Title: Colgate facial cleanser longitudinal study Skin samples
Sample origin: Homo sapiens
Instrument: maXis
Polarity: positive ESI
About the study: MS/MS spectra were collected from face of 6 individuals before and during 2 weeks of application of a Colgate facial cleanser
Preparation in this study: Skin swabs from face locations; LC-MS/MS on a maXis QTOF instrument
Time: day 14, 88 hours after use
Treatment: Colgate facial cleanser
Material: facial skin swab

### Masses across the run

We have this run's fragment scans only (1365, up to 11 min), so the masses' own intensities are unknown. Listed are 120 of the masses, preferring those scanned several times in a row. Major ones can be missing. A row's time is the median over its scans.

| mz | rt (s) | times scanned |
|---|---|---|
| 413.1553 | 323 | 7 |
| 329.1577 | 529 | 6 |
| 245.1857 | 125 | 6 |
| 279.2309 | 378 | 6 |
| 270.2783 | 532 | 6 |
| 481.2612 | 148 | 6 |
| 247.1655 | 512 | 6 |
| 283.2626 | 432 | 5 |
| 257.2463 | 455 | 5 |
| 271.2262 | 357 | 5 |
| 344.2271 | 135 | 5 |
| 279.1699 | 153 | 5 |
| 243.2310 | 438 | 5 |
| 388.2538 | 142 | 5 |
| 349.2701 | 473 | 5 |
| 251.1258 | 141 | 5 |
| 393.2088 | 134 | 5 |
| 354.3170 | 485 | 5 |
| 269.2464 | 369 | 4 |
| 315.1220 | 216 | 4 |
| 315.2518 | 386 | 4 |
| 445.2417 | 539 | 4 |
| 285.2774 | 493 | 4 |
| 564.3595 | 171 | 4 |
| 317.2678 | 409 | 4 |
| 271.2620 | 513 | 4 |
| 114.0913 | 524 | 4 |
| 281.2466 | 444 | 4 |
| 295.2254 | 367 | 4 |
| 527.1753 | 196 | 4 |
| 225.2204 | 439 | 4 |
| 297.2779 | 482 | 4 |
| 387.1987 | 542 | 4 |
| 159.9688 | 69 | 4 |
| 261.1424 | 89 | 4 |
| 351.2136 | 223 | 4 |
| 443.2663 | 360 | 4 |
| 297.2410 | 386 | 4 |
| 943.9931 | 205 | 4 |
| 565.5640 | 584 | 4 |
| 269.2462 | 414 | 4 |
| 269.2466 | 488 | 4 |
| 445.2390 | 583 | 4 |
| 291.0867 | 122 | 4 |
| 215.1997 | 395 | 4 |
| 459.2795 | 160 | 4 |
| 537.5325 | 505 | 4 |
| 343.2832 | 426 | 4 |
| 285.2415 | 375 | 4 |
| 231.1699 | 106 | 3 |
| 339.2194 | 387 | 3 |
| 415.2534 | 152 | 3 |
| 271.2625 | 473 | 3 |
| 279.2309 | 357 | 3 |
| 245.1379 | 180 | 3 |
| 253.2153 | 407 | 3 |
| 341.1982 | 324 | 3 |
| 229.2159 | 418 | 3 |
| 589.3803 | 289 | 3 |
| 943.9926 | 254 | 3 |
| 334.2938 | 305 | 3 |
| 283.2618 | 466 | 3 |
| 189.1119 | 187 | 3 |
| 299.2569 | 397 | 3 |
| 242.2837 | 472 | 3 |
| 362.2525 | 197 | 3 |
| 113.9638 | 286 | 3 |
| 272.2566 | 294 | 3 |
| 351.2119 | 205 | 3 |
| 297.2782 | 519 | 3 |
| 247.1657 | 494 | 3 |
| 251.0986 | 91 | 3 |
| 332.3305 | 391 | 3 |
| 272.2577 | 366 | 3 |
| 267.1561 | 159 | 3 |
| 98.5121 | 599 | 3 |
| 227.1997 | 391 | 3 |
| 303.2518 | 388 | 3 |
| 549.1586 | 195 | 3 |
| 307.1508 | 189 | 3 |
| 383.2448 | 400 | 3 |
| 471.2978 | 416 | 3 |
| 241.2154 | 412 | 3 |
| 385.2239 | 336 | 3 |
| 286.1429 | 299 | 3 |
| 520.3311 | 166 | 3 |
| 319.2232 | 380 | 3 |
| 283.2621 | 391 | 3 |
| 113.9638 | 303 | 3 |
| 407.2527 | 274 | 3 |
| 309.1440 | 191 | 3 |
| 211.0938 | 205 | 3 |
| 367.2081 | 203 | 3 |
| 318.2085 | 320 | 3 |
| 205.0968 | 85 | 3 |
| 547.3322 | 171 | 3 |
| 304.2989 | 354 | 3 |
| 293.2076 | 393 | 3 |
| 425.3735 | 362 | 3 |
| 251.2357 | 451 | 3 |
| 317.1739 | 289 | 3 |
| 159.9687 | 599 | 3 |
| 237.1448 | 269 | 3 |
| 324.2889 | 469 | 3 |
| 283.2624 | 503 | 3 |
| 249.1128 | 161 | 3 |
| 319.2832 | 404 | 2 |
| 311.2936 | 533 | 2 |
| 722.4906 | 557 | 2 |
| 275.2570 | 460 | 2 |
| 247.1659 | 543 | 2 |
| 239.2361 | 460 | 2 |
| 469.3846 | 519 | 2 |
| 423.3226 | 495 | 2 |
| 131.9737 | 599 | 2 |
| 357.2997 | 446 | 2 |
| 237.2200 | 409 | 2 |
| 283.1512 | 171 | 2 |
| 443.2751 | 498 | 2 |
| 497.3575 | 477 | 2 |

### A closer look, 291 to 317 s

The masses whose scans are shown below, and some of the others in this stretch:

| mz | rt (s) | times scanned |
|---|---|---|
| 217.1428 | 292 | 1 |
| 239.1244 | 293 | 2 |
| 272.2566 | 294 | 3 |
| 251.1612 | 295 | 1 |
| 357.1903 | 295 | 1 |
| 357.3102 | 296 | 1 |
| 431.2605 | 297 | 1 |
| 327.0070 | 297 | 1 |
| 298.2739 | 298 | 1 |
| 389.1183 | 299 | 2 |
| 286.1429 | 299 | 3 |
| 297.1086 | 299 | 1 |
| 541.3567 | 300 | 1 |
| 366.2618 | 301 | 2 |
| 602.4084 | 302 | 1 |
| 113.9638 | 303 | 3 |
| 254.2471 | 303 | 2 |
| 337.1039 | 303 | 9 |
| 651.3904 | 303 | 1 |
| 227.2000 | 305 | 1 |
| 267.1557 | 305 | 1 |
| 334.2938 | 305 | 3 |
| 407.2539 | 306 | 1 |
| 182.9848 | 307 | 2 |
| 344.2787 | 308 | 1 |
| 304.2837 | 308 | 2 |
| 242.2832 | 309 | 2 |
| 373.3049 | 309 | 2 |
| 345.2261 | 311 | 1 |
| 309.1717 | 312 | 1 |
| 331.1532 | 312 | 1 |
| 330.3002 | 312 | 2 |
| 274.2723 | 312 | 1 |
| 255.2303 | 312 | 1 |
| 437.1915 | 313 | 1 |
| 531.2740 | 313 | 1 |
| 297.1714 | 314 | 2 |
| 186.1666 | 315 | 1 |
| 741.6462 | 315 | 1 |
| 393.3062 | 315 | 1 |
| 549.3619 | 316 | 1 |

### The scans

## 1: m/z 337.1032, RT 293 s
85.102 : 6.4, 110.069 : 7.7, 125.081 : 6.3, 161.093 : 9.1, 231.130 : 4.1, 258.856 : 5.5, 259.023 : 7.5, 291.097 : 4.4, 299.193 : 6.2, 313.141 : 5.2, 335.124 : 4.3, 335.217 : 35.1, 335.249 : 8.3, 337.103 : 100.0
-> Best ion formula, uncertain: C18H18NaO5+. Another ion of the same compound would help confirm this.

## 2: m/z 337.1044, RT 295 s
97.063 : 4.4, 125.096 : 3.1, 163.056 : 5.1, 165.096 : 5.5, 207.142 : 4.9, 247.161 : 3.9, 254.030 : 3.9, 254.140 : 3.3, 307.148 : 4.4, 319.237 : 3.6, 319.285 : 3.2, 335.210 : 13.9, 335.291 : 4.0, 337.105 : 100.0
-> The ion is C18H18NaO5+. Another ion of the same compound would help confirm this.

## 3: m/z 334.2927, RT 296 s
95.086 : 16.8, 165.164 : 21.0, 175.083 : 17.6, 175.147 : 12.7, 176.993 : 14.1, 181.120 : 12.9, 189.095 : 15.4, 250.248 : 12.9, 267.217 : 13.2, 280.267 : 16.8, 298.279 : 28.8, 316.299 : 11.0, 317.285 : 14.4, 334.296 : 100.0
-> Best ion formula, uncertain: C18H40NO4+. This scan alone may not settle the call.

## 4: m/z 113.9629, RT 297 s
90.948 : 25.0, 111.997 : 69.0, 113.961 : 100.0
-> Likely inorganic or metal-containing ion. This scan alone may not settle the call. Estimated probability 0.76.

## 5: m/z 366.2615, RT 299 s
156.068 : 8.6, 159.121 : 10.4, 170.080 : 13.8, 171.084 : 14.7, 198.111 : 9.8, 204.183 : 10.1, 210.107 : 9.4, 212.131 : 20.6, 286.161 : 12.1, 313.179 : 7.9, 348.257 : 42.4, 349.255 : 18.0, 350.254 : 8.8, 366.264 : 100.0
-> Best ion formula, uncertain: C21H36NO4+. This scan alone may not settle the call.

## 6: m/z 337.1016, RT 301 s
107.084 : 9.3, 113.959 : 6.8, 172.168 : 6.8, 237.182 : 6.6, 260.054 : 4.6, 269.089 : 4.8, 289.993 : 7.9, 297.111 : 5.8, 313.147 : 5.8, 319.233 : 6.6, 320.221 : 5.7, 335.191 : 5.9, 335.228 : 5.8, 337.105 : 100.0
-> Best ion formula, uncertain: C18H18NaO5+. Another ion of the same compound would help confirm this.

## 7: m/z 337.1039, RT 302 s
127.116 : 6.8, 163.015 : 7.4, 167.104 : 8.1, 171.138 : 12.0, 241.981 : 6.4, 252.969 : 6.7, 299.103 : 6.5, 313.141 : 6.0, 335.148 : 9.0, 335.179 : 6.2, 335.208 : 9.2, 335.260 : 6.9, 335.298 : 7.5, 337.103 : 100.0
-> Best ion formula, uncertain: C18H18NaO5+. Another ion of the same compound would help confirm this.

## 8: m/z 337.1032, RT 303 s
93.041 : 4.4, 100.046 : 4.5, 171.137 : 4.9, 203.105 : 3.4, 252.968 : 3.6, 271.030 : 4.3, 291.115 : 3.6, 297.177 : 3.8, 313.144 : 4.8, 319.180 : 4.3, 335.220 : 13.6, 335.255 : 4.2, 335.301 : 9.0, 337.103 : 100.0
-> Best ion formula, uncertain: C18H18NaO5+. Another ion of the same compound would help confirm this.

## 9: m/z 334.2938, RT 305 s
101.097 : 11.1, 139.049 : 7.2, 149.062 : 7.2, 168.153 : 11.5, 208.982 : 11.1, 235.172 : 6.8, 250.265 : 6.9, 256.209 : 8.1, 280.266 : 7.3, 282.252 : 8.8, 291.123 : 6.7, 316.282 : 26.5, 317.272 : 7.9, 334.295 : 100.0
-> Best ion formula, uncertain: C18H40NO4+.

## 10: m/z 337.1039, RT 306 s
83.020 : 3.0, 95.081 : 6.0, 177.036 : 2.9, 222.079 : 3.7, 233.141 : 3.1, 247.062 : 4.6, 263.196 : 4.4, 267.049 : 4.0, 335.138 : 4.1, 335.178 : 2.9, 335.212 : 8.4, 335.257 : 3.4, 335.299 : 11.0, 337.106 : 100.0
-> Best ion formula, uncertain: C18H18NaO5+. Another ion of the same compound would help confirm this.

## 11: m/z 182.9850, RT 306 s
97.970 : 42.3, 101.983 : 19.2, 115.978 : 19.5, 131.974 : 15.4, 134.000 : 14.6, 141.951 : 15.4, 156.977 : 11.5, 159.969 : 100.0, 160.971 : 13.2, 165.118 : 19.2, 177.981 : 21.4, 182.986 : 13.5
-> Likely inorganic or metal-containing ion. Estimated probability 0.80.

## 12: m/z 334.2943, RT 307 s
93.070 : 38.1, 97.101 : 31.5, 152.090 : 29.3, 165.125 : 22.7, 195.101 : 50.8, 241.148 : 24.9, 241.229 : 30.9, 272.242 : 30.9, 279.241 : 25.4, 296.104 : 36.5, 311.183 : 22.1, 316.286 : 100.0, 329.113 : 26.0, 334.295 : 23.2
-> Best ion formula, uncertain: C18H40NO4+.

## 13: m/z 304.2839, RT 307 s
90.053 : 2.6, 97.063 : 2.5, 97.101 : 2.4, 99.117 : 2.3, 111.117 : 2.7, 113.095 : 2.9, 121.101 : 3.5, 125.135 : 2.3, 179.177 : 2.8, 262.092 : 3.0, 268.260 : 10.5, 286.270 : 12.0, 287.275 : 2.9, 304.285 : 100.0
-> Best ion formula, uncertain: C17H38NO3+. This scan alone may not settle the call.

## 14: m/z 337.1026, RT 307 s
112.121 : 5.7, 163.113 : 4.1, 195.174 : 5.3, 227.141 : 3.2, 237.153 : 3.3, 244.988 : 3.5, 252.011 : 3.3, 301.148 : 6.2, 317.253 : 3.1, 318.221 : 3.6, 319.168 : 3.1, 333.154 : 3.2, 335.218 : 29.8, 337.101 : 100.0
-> Best ion formula, uncertain: C18H18NaO5+. Another ion of the same compound would help confirm this.

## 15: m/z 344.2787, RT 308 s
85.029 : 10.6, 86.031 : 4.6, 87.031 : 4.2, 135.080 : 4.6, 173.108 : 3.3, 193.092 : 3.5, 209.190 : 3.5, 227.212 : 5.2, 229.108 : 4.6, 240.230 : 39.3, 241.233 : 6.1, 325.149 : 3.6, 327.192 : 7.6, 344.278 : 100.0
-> Best ion formula, uncertain: C19H38NO4+.

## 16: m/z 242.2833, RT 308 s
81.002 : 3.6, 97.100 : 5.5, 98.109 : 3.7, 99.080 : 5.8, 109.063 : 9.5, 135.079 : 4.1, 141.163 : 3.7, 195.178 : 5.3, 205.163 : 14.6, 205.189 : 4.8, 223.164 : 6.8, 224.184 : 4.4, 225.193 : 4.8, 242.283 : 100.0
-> Best ion formula, uncertain: C16H36N+.

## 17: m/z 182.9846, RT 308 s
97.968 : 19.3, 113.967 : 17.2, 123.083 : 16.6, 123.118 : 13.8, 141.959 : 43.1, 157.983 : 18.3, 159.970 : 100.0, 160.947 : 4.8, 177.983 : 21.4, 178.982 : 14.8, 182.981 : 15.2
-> Likely inorganic or metal-containing ion. Estimated probability 0.80.

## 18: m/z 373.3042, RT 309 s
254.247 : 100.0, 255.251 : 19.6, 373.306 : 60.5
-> [M+H]+ of C20H40N2O4; a weak lead is CCCCCCCCCCCCCC(=O)NCCN(CCO)CC(=O)O or something close to it. Estimated probability 0.60. Class: Carboxylic acids and derivatives.
Fragment ions:
373.306 = precursor
254.247 = C16H32NO+

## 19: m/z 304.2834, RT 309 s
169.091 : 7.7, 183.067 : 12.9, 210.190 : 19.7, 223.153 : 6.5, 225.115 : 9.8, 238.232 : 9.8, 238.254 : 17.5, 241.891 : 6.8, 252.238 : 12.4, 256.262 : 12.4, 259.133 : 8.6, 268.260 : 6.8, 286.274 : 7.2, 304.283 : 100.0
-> The ion is C17H38NO3+. This scan alone may not settle the call.

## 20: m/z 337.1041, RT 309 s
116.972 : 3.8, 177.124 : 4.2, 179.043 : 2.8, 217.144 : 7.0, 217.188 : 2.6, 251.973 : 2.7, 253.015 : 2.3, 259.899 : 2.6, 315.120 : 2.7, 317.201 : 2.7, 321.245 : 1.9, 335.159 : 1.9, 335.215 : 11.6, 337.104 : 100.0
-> Best ion formula, uncertain: C18H18NaO5+. Another ion of the same compound would help confirm this.

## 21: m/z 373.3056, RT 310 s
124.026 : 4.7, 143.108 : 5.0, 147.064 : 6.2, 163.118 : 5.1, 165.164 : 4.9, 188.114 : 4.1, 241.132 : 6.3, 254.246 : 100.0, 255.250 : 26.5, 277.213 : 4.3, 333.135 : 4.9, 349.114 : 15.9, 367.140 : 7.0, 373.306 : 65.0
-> C20H41N2O4+; most likely C20H40N2O4 as [M+H]+. No structure assigned. Estimated probability 0.75. Class: Carboxylic acids and derivatives.
Fragment ions:
373.306 = precursor
277.213 = C13H29N2O4+ loss of C7H12
254.246 = C16H32NO+
165.164 = C12H21+
147.064 = C6H11O4+
Candidates for C20H40N2O4 [M+H]+, with the chance of each:
CCCCCCCCCCCCCC(=O)NCCN(CCO)CC(=O)O, p=38%
other, p=62%

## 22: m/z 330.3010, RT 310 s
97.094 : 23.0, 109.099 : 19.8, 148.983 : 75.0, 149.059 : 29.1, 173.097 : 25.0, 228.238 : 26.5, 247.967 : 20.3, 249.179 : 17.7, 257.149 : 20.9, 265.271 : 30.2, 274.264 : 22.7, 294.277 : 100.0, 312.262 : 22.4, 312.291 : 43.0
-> Best ion formula, uncertain: C19H40NO3+. Some main peaks are unassigned, so the spectrum may be mixed.

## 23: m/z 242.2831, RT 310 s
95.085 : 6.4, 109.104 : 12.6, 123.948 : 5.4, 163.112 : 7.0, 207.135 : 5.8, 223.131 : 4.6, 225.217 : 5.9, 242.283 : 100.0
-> Best ion formula, uncertain: C16H36N+.

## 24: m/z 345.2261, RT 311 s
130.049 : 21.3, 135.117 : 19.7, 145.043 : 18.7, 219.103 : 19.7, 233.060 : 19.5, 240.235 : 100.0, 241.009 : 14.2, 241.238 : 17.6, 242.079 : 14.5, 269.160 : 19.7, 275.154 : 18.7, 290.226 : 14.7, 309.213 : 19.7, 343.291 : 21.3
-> Best ion formula, uncertain: C18H33O6+. This scan alone may not settle the call. Some main peaks are unassigned, so the spectrum may be mixed.

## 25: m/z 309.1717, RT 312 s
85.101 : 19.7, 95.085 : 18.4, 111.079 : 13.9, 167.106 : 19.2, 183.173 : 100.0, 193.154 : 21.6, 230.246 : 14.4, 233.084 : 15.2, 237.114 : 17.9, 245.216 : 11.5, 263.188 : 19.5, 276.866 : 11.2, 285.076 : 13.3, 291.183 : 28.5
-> Best ion formula, uncertain: C14H29O5S+. This scan alone may not settle the call. Estimated probability 0.71.
Fragment ions:
237.114 = C10H21O4S+ loss of C4H8O
183.173 = C12H23O+
167.106 = C10H15O2+
95.085 = C7H11+
85.101 = C6H13+
Candidates for C14H28O5S [M+H]+, with the chance of each:
2-dodecanoyloxyethanesulfonic acid, CCCCCCCCCCCC(=O)OCCS(=O)(=O)O, p=22%
2-hydroxyethylsulfonyl dodecanoate, CCCCCCCCCCCC(=O)OS(=O)(=O)CCO, p=3%
other, p=75%

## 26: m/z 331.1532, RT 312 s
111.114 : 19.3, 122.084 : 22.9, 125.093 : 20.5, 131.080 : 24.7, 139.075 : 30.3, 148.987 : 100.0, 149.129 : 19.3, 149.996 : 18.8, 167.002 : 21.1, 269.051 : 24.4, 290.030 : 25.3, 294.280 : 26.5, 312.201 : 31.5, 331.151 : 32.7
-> Best ion formula, uncertain: C14H28NaO5S+. This scan alone may not settle the call.

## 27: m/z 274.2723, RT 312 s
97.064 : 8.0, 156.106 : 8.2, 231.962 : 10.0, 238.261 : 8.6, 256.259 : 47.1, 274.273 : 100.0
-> Best ion formula, uncertain: C16H36NO2+. This scan alone may not settle the call.

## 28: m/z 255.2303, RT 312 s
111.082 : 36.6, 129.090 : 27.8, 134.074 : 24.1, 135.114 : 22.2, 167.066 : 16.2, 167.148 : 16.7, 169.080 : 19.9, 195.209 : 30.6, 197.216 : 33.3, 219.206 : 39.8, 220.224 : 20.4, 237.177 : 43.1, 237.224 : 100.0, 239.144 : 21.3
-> The ion is C16H31O2+. This scan alone may not settle the call. Some main peaks are unassigned, so the spectrum may be mixed.

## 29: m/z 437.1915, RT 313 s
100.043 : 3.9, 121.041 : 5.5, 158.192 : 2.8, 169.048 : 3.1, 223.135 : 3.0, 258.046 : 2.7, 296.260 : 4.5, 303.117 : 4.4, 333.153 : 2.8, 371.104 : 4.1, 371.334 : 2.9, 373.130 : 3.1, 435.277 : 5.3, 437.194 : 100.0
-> Best ion formula, uncertain: C24H30NaO6+. This scan alone may not settle the call.

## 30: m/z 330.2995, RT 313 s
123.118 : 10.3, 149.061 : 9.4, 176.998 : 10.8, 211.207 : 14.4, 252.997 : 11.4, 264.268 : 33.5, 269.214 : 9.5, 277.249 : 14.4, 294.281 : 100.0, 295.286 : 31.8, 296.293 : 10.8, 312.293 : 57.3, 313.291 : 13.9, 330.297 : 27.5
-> The ion is C19H40NO3+. This scan alone may not settle the call. Estimated probability 0.94.
Fragment ions:
330.297 = precursor
294.281 = C19H36NO+ loss of 2 H2O
264.268 = C18H34N+
211.207 = C14H27O+
123.118 = C9H15+

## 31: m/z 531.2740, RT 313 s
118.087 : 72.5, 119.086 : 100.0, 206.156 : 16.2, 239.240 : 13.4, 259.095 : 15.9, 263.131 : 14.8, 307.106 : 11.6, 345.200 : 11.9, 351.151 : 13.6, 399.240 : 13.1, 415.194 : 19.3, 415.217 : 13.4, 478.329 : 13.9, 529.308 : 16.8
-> Low-mass fragments fit 119.086 C9H11+, 118.087 C5H12NO2+. No formula scored well. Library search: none.

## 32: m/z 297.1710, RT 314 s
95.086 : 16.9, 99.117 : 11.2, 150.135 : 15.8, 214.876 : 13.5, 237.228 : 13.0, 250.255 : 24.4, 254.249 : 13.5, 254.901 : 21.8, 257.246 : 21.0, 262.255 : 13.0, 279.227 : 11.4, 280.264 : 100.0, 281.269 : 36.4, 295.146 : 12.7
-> Best ion formula, uncertain: C16H25O5+. This spectrum alone may not be enough to confirm it. Some main peaks are unassigned, so the spectrum may be mixed.

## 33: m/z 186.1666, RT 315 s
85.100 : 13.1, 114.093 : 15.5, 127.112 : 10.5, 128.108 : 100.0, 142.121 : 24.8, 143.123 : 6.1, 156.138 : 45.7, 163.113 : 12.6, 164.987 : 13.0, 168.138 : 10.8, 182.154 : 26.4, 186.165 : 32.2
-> No formula scored well. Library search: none.

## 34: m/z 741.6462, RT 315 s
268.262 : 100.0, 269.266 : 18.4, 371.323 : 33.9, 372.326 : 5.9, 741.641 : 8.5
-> Best ion formula, uncertain: C42H85N4O6+. Estimated probability 0.81.
Fragment ions:
741.641 = precursor
371.323 = C21H43N2O3+

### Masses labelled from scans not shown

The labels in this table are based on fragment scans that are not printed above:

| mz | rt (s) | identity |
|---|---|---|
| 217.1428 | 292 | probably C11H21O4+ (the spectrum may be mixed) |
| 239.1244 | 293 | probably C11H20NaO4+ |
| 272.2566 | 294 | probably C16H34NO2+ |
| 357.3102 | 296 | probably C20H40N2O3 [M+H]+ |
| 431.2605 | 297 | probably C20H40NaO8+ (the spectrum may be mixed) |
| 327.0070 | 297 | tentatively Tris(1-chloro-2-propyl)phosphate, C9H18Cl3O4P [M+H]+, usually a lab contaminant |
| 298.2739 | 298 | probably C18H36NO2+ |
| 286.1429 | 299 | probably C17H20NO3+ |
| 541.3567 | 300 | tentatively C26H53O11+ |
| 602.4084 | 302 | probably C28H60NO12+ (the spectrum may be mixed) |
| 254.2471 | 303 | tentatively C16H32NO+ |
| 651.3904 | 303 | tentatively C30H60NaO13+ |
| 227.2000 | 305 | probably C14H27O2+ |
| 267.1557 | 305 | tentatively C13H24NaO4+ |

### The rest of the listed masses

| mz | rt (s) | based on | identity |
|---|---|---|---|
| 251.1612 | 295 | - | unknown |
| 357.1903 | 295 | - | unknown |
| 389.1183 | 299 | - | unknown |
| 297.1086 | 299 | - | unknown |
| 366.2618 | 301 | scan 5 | tentatively C21H36NO4+ |
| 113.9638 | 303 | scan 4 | probably an inorganic or metal-containing ion |
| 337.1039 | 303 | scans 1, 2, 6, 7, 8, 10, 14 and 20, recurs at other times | tentatively C18H18NaO5+ (perhaps background, or a peak's tail) |
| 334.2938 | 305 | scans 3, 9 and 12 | tentatively C18H40NO4+ |
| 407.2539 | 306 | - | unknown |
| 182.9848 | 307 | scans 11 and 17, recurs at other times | probably an inorganic or metal-containing ion (perhaps background, or a peak's tail) |
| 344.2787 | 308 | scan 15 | tentatively C19H38NO4+ |
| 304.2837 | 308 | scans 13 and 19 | tentatively C17H38NO3+ |
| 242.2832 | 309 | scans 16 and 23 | tentatively C16H36N+ |
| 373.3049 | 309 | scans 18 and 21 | tentatively CCCCCCCCCCCCCC(=O)NCCN(CCO)CC(=O)O or an isomer, C20H40N2O4 [M+H]+, usually a lab contaminant |
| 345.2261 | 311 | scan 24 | tentatively C18H33O6+ (the spectrum may be mixed) |
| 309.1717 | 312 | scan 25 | tentatively C14H29O5S+ |
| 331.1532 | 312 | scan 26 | tentatively C14H28NaO5S+ |
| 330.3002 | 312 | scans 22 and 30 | tentatively C19H40NO3+ (the spectrum may be mixed) |
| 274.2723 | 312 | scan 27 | tentatively C16H36NO2+ |
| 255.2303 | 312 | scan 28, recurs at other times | probably C16H31O2+ (the spectrum may be mixed) (perhaps background, or a peak's tail) |
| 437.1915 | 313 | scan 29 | tentatively C24H30NaO6+ |
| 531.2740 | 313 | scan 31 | unknown |
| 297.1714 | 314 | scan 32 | tentatively C16H25O5+ (the spectrum may be mixed), in a PEG-type series, so probably a contaminant |
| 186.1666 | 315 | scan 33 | unknown |
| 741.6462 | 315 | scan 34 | tentatively C42H85N4O6+ |
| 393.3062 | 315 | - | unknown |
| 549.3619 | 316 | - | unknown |